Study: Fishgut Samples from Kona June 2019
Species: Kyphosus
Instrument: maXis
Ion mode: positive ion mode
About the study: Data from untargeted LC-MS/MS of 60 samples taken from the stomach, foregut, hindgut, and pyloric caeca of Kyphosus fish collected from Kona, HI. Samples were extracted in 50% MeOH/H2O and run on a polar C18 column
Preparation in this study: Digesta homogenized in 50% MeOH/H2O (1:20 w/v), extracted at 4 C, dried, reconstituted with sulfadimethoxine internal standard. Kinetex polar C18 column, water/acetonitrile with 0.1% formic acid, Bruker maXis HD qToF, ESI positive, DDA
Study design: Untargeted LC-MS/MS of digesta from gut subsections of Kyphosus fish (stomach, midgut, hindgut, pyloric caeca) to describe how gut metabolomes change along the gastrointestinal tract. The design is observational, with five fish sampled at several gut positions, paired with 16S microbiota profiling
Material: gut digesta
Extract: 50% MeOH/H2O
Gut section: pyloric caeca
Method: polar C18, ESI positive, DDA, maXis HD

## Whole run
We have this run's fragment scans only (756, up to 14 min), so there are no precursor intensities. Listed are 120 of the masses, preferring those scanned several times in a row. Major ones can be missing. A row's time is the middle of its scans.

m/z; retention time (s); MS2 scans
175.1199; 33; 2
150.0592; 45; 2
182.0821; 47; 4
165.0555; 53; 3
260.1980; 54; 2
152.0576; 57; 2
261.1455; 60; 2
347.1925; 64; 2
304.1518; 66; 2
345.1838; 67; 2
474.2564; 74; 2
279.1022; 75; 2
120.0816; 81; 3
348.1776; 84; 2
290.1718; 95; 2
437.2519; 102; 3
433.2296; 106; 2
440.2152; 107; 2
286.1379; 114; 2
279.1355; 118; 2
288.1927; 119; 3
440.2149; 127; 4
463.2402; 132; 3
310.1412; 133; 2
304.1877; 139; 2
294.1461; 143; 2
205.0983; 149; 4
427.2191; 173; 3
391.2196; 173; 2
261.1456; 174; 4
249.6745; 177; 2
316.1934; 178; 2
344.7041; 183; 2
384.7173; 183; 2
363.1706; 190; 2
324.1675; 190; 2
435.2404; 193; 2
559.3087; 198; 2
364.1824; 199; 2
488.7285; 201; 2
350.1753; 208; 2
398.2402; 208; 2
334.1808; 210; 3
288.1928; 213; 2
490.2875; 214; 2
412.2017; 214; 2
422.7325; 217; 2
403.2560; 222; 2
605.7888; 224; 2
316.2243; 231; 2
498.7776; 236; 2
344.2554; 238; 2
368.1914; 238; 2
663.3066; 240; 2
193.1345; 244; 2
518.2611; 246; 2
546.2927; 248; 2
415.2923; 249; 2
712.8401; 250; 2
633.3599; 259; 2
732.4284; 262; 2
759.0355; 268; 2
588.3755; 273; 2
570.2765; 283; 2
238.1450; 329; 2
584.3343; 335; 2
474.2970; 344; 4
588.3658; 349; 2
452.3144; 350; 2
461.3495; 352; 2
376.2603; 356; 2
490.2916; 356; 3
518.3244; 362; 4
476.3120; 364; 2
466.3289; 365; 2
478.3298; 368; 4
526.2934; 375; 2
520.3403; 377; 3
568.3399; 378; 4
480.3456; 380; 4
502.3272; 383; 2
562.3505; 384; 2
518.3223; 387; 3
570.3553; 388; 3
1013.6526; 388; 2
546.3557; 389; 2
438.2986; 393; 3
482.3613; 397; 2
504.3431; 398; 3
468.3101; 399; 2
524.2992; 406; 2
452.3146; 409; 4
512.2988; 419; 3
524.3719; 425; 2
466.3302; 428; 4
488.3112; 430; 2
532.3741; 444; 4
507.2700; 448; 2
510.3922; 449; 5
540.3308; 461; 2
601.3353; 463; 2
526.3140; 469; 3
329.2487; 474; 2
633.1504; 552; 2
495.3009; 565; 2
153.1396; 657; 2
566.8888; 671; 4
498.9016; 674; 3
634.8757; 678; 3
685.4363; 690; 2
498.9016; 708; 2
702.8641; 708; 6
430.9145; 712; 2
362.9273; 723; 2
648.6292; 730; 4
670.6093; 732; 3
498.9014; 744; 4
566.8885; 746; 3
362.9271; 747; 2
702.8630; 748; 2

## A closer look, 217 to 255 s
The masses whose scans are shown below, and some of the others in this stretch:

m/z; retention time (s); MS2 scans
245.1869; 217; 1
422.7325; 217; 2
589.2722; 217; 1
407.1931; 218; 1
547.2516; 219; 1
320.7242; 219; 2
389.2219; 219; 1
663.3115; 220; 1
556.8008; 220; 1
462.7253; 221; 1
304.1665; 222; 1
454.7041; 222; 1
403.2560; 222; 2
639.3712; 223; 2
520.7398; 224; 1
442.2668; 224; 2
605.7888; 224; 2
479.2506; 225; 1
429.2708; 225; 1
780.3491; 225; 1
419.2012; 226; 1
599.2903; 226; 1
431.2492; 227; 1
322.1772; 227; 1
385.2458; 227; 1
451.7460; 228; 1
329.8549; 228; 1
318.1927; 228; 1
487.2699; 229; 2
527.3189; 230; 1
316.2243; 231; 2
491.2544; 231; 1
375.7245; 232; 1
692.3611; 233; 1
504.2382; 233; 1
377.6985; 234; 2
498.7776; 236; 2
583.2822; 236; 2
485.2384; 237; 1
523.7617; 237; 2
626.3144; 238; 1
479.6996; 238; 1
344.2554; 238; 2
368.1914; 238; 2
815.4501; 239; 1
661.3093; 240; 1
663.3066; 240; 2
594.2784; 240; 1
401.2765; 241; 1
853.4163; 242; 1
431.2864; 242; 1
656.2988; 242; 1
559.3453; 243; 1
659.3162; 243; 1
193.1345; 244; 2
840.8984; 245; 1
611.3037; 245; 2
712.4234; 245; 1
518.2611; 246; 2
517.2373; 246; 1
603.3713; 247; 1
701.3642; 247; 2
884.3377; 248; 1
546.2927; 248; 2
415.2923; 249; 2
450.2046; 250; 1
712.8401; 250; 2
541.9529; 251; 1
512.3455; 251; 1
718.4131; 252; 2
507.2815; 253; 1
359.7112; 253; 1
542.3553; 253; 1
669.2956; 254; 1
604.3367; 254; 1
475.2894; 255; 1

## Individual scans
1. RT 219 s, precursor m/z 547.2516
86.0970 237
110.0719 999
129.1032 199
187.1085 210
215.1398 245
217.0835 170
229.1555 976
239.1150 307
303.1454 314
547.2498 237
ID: C25H35N6O8+; most likely C25H34N6O8 as [M+H]+. No structure assigned. A better scan would help confirm this. (p = 0.89)

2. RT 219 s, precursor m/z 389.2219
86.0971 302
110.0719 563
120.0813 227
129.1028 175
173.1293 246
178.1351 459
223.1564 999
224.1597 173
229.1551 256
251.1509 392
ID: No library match. No confident formula. By mass alone: 86.0971 C5H12N+. Often a marker: 86.0971 (leucine or isoleucine immonium); isomers are possible.

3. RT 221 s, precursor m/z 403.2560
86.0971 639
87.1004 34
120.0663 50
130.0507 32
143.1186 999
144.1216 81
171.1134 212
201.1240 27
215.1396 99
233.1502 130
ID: Assigned ions: 233.1502 C10H21N2O4+, 171.1134 C8H15N2O2+, 143.1186 C7H15N2O+, 86.0971 C5H12N+. C18H35N4O6+; most likely C18H34N4O6 as [M+H]+. No structure assigned. (p = 0.99)

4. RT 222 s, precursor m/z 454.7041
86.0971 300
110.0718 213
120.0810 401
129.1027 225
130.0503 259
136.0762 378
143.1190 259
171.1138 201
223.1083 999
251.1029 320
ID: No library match. No confident formula. By mass alone: 130.0503 C5H8NO3+, 86.0971 C5H12N+. Often a marker: 86.0971 (leucine or isoleucine immonium); isomers are possible.

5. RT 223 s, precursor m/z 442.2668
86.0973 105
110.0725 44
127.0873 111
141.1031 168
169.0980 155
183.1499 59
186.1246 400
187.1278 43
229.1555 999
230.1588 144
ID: Fragments: 229.1555 C11H21N2O3+, 186.1246 C8H16N3O2+, 141.1031 C7H13N2O+. C20H36N5O6+; most likely C20H35N5O6 as [M+H]+. No structure assigned. (p = 0.98).
Structure candidates for C20H35N5O6 [M+H]+, most likely first:
12% CCC(C)C(NC(=O)C1CCCN1C(=O)C(NC(=O)C(N)CC(N)=O)C(C)C)C(=O)O (in silico)
6% CC(C)CC(NC(=O)C1CCCN1C(=O)C(NC(=O)C(N)CC(N)=O)C(C)C)C(=O)O (in silico)
82% other

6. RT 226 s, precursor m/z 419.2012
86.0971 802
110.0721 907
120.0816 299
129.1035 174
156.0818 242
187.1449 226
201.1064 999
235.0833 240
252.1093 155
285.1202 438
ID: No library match. No confident formula. By mass alone: 156.0818 C11H10N+, 86.0971 C5H12N+. Often a marker: 86.0971 (leucine or isoleucine immonium); isomers are possible.

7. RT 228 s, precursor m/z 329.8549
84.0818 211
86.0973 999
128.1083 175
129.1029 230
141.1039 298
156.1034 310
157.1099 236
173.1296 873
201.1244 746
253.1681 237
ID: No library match. No confident formula. By mass alone: 128.1083 C7H14NO+, 86.0973 C5H12N+, 84.0818 C5H10N+. Often a marker: 86.0973 (leucine or isoleucine immonium), 84.0818 (lysine or pipecolate immonium); isomers are possible.

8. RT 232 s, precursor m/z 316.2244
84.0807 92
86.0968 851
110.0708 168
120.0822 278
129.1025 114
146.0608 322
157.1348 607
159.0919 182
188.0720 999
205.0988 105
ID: Fragments: 159.0919 C10H11N2+, 157.1348 C8H17N2O+, 146.0608 C9H8NO+, 86.0968 C5H12N+, 84.0807 C5H10N+. C15H30N3O4+; most likely C15H29N3O4 as [M+H]+. No structure assigned. (p = 0.95).
Structure candidates for C15H29N3O4 [M+H]+, most likely first:
13% Leu-Ala-Leu, CC(C)CC(N)C(=O)NC(C)C(=O)NC(CC(C)C)C(=O)O
4% Leu-Ala-Ile, CCC(C)C(NC(=O)C(C)NC(=O)C(N)CC(C)C)C(=O)O
4% Ile-Ala-Leu, CCC(C)C(N)C(=O)NC(C)C(=O)NC(CC(C)C)C(=O)O
3% Ile-Ala-Ile, CCC(C)C(N)C(=O)NC(C)C(=O)NC(C(=O)O)C(C)CC
76% other

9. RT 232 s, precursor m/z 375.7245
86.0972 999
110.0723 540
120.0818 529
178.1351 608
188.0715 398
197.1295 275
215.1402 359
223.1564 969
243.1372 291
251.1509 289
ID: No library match. No confident formula. By mass alone: 86.0972 C5H12N+. Often a marker: 86.0972 (leucine or isoleucine immonium); isomers are possible.

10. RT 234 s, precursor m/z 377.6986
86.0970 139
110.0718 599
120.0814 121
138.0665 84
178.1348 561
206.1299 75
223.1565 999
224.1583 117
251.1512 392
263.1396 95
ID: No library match. No confident formula. By mass alone: 138.0665 C6H8N3O+, 86.0970 C5H12N+.

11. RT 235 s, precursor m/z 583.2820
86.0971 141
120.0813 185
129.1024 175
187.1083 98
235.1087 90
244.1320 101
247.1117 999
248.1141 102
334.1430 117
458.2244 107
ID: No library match. No confident formula. By mass alone: 86.0971 C5H12N+.

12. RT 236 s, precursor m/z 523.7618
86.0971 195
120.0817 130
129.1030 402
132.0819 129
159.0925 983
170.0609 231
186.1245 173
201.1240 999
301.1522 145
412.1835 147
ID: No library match. No confident formula. By mass alone: 159.0925 C10H11N2+, 132.0819 C9H10N+, 86.0971 C5H12N+. Often a marker: 159.0925 (tryptophan immonium), 86.0971 (leucine or isoleucine immonium); isomers are possible.

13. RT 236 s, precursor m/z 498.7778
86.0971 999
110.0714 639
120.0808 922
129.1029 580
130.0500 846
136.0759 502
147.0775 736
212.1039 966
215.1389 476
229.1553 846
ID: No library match. No confident formula. By mass alone: 130.0500 C5H8NO3+, 110.0714 C5H8N3+, 86.0971 C5H12N+. Often a marker: 110.0714 (histidine immonium), 86.0971 (leucine or isoleucine immonium); isomers are possible.

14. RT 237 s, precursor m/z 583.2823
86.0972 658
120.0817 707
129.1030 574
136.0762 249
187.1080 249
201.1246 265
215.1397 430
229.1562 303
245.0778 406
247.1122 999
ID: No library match. No confident formula. By mass alone: 86.0972 C5H12N+. Often a marker: 86.0972 (leucine or isoleucine immonium); isomers are possible.

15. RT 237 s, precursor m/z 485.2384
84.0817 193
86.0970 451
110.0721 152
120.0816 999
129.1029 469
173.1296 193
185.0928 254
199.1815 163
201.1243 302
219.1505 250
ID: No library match. No confident formula. By mass alone: 86.0970 C5H12N+, 84.0817 C5H10N+. Often a marker: 86.0970 (leucine or isoleucine immonium), 84.0817 (lysine or pipecolate immonium); isomers are possible.

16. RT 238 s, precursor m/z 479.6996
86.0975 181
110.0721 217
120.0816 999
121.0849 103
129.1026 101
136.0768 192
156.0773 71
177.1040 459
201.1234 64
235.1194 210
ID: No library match. No confident formula. By mass alone: 156.0773 C6H10N3O2+, 86.0975 C5H12N+. Often a marker: 86.0975 (leucine or isoleucine immonium); isomers are possible.

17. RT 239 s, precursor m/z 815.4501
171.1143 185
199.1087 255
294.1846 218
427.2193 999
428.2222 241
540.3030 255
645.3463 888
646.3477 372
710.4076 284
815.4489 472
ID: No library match. No confident formula.

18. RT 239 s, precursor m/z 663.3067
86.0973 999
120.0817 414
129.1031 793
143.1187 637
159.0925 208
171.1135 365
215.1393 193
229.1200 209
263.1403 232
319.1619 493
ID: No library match. No confident formula. By mass alone: 159.0925 C10H11N2+, 86.0973 C5H12N+. Often a marker: 159.0925 (tryptophan immonium), 86.0973 (leucine or isoleucine immonium); isomers are possible.

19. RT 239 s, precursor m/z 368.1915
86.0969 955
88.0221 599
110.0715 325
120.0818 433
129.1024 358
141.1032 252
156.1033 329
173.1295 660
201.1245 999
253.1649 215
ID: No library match. No confident formula. By mass alone: 156.1033 C8H14NO2+, 110.0715 C5H8N3+, 86.0969 C5H12N+. Often a marker: 110.0715 (histidine immonium), 86.0969 (leucine or isoleucine immonium); isomers are possible.

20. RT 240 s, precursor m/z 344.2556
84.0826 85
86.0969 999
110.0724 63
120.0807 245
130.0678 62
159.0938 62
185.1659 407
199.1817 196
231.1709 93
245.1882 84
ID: C17H34N3O4+; most likely C17H33N3O4 as [M+H]+. No structure assigned. (p = 0.92)

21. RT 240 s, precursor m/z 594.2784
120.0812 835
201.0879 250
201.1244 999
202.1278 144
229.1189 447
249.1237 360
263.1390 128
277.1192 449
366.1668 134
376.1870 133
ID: Tentative composition C27H40N5O10+. (p = 0.59)

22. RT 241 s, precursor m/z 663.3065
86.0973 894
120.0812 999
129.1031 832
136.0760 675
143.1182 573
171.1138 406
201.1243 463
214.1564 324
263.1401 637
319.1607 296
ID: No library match. No confident formula. By mass alone: 86.0973 C5H12N+. Often a marker: 86.0973 (leucine or isoleucine immonium); isomers are possible.

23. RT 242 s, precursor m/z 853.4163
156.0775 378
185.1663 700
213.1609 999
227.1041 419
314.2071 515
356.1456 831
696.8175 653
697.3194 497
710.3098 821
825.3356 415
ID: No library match. No confident formula. By mass alone: 156.0775 C6H10N3O2+.

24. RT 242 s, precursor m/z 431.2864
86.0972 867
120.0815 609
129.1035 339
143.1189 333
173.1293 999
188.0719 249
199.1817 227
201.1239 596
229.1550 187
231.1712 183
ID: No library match. Tentative formulas, best first: C20H39N4O6+, score 0.14. By mass alone: 86.0972 C5H12N+. Often a marker: 86.0972 (leucine or isoleucine immonium); isomers are possible.

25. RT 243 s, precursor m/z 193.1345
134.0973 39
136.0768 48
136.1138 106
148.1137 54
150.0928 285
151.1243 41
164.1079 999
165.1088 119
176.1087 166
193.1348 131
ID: Fragments: 164.1079 C10H14NO+, 150.0928 C9H12NO+. C11H17N2O+; most likely C11H16N2O as [M+H]+. No structure assigned. (p = 0.93)

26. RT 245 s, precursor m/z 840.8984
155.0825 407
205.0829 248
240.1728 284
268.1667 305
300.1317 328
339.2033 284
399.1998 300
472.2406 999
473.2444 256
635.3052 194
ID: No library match. No confident formula.

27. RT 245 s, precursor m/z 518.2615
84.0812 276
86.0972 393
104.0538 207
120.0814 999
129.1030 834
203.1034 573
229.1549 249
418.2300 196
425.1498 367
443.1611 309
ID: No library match. No confident formula. By mass alone: 86.0972 C5H12N+, 84.0812 C5H10N+. Often a marker: 86.0972 (leucine or isoleucine immonium), 84.0812 (lysine or pipecolate immonium); isomers are possible.

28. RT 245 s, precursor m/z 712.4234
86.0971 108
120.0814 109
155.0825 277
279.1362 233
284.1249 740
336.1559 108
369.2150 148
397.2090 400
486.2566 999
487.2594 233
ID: Fragments: 284.1249 C12H18N3O5+, 155.0825 C7H11N2O2+, 86.0971 C5H12N+. C33H58N7O10+; most likely C33H57N7O10 as [M+H]+. No structure assigned. (p = 0.90)

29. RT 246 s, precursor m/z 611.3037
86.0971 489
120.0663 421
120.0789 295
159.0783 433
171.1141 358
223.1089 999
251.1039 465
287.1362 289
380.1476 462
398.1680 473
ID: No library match. No confident formula. By mass alone: 86.0971 C5H12N+. Often a marker: 86.0971 (leucine or isoleucine immonium); isomers are possible.

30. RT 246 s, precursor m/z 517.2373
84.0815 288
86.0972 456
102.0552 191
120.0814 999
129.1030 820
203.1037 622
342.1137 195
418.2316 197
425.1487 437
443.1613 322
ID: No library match. No confident formula. By mass alone: 102.0552 C4H8NO2+, 86.0972 C5H12N+, 84.0815 C5H10N+. Often a marker: 86.0972 (leucine or isoleucine immonium), 84.0815 (lysine or pipecolate immonium); isomers are possible.

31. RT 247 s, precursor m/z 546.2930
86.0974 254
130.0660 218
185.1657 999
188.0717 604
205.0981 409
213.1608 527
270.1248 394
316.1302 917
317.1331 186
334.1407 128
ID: C27H40N5O7+; most likely C27H39N5O7 as [M+H]+. No structure assigned. (p = 0.99).
Structure candidates for C27H39N5O7 [M+H]+, most likely first:
7% CC(C)CC(N)C(=O)NC(C(=O)NC(CCC(=O)O)C(=O)NC(Cc1c[nH]c2ccccc12)C(=O)O)C(C)C (in silico)
6% CCC(C)C(N)C(=O)NC(C(=O)NC(CCC(=O)O)C(=O)NC(Cc1c[nH]c2ccccc12)C(=O)O)C(C)C (in silico)
87% other

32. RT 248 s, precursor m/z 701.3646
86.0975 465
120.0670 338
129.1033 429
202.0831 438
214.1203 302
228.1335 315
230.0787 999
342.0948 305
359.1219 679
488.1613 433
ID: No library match. No confident formula. By mass alone: 86.0975 C5H12N+.

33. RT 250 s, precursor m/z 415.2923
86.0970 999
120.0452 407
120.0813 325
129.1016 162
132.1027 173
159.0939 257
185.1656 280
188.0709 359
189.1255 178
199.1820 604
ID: Tentative composition C20H39N4O5+. (p = 0.65)

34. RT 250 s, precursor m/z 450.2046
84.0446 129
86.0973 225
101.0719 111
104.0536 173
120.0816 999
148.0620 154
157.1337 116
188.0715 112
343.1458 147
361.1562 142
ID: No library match. No confident formula. By mass alone: 101.0719 C4H9N2O+, 86.0973 C5H12N+, 84.0446 C4H6NO+. Often a marker: 86.0973 (leucine or isoleucine immonium); isomers are possible.

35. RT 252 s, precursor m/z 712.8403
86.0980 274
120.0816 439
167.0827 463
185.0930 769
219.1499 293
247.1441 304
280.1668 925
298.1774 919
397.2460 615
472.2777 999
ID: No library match. No confident formula. By mass alone: 86.0980 C5H12N+. Often a marker: 86.0980 (leucine or isoleucine immonium); isomers are possible.

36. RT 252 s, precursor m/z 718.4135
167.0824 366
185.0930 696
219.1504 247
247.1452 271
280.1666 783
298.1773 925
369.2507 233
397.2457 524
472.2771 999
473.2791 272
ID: Assigned product ions: 298.1773 C14H24N3O4+, 280.1666 C14H22N3O3+, 247.1452 C14H19N2O2+, 219.1504 C13H19N2O+, 185.0930 C8H13N2O3+, 167.0824 C8H11N2O2+. C35H56N7O9+; most likely C35H55N7O9 as [M+H]+. No structure assigned. (p = 0.95).
Structure candidates for C35H55N7O9 [M+H]+, most likely first:
14% CC(C)CC(NC(=O)C(CO)NC(=O)C1CCCN1C(=O)C(Cc1ccccc1)NC(=O)C(N)C(C)C)C(=O)NC(C(=O)NCC(=O)O)C(C)C (in silico)
86% other

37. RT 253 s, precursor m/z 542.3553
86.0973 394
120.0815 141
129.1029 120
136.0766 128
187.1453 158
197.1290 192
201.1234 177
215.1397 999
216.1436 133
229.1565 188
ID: Fragments: 229.1565 C11H21N2O3+, 215.1397 C10H19N2O3+, 197.1290 C10H17N2O2+, 187.1453 C9H19N2O2+, 136.0766 C8H10NO+, 86.0973 C5H12N+. C26H48N5O7+; most likely C26H47N5O7 as [M+H]+. No structure assigned. (p = 0.84)

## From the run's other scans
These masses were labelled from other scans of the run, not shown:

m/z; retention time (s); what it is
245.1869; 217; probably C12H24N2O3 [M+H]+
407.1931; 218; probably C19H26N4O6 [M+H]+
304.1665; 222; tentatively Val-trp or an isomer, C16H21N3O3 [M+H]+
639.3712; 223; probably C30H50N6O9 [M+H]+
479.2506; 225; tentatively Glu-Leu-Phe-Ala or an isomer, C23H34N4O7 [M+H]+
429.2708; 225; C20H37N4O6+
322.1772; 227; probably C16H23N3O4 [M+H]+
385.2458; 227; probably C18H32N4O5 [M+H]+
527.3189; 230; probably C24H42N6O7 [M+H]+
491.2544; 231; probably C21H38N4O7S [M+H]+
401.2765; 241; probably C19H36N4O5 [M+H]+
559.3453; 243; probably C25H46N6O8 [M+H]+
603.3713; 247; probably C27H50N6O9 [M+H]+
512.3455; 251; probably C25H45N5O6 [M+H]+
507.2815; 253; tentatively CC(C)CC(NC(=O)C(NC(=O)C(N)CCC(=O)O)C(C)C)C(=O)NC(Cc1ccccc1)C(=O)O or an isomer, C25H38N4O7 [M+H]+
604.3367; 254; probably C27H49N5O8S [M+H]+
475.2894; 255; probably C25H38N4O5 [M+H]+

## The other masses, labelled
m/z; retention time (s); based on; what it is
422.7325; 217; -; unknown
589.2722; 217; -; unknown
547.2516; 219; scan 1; probably C25H34N6O8 [M+H]+
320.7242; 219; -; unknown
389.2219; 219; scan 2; unknown
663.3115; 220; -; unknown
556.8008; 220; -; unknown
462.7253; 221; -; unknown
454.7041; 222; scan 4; unknown
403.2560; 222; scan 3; probably C18H34N4O6 [M+H]+
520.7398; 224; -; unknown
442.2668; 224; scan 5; probably C20H35N5O6 [M+H]+
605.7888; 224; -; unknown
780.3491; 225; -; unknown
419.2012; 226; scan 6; unknown
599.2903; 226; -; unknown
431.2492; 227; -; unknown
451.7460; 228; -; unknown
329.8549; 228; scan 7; unknown
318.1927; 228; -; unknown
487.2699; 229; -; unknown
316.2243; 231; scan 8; probably C15H29N3O4 [M+H]+
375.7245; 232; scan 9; unknown
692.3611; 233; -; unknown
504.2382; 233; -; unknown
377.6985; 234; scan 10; unknown
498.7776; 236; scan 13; unknown
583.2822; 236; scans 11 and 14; unknown
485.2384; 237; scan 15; unknown
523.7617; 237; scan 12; unknown
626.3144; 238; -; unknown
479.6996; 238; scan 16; unknown
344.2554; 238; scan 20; probably C17H33N3O4 [M+H]+
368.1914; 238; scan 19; unknown
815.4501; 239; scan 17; unknown
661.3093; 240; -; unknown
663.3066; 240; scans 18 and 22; unknown
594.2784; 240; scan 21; tentatively C27H40N5O10+
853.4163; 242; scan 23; unknown
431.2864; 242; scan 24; unknown
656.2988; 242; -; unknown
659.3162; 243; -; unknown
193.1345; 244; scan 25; probably C11H16N2O [M+H]+
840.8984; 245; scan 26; unknown
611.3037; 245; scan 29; unknown
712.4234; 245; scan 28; probably C33H57N7O10 [M+H]+
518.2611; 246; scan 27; unknown
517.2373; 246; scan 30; unknown
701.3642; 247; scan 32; unknown
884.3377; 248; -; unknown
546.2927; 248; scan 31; probably C27H39N5O7 [M+H]+
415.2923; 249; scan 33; tentatively C20H39N4O5+
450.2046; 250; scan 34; unknown
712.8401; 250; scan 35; unknown
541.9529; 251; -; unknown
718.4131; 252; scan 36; probably C35H55N7O9 [M+H]+
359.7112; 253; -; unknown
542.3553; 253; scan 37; probably C26H47N5O7 [M+H]+
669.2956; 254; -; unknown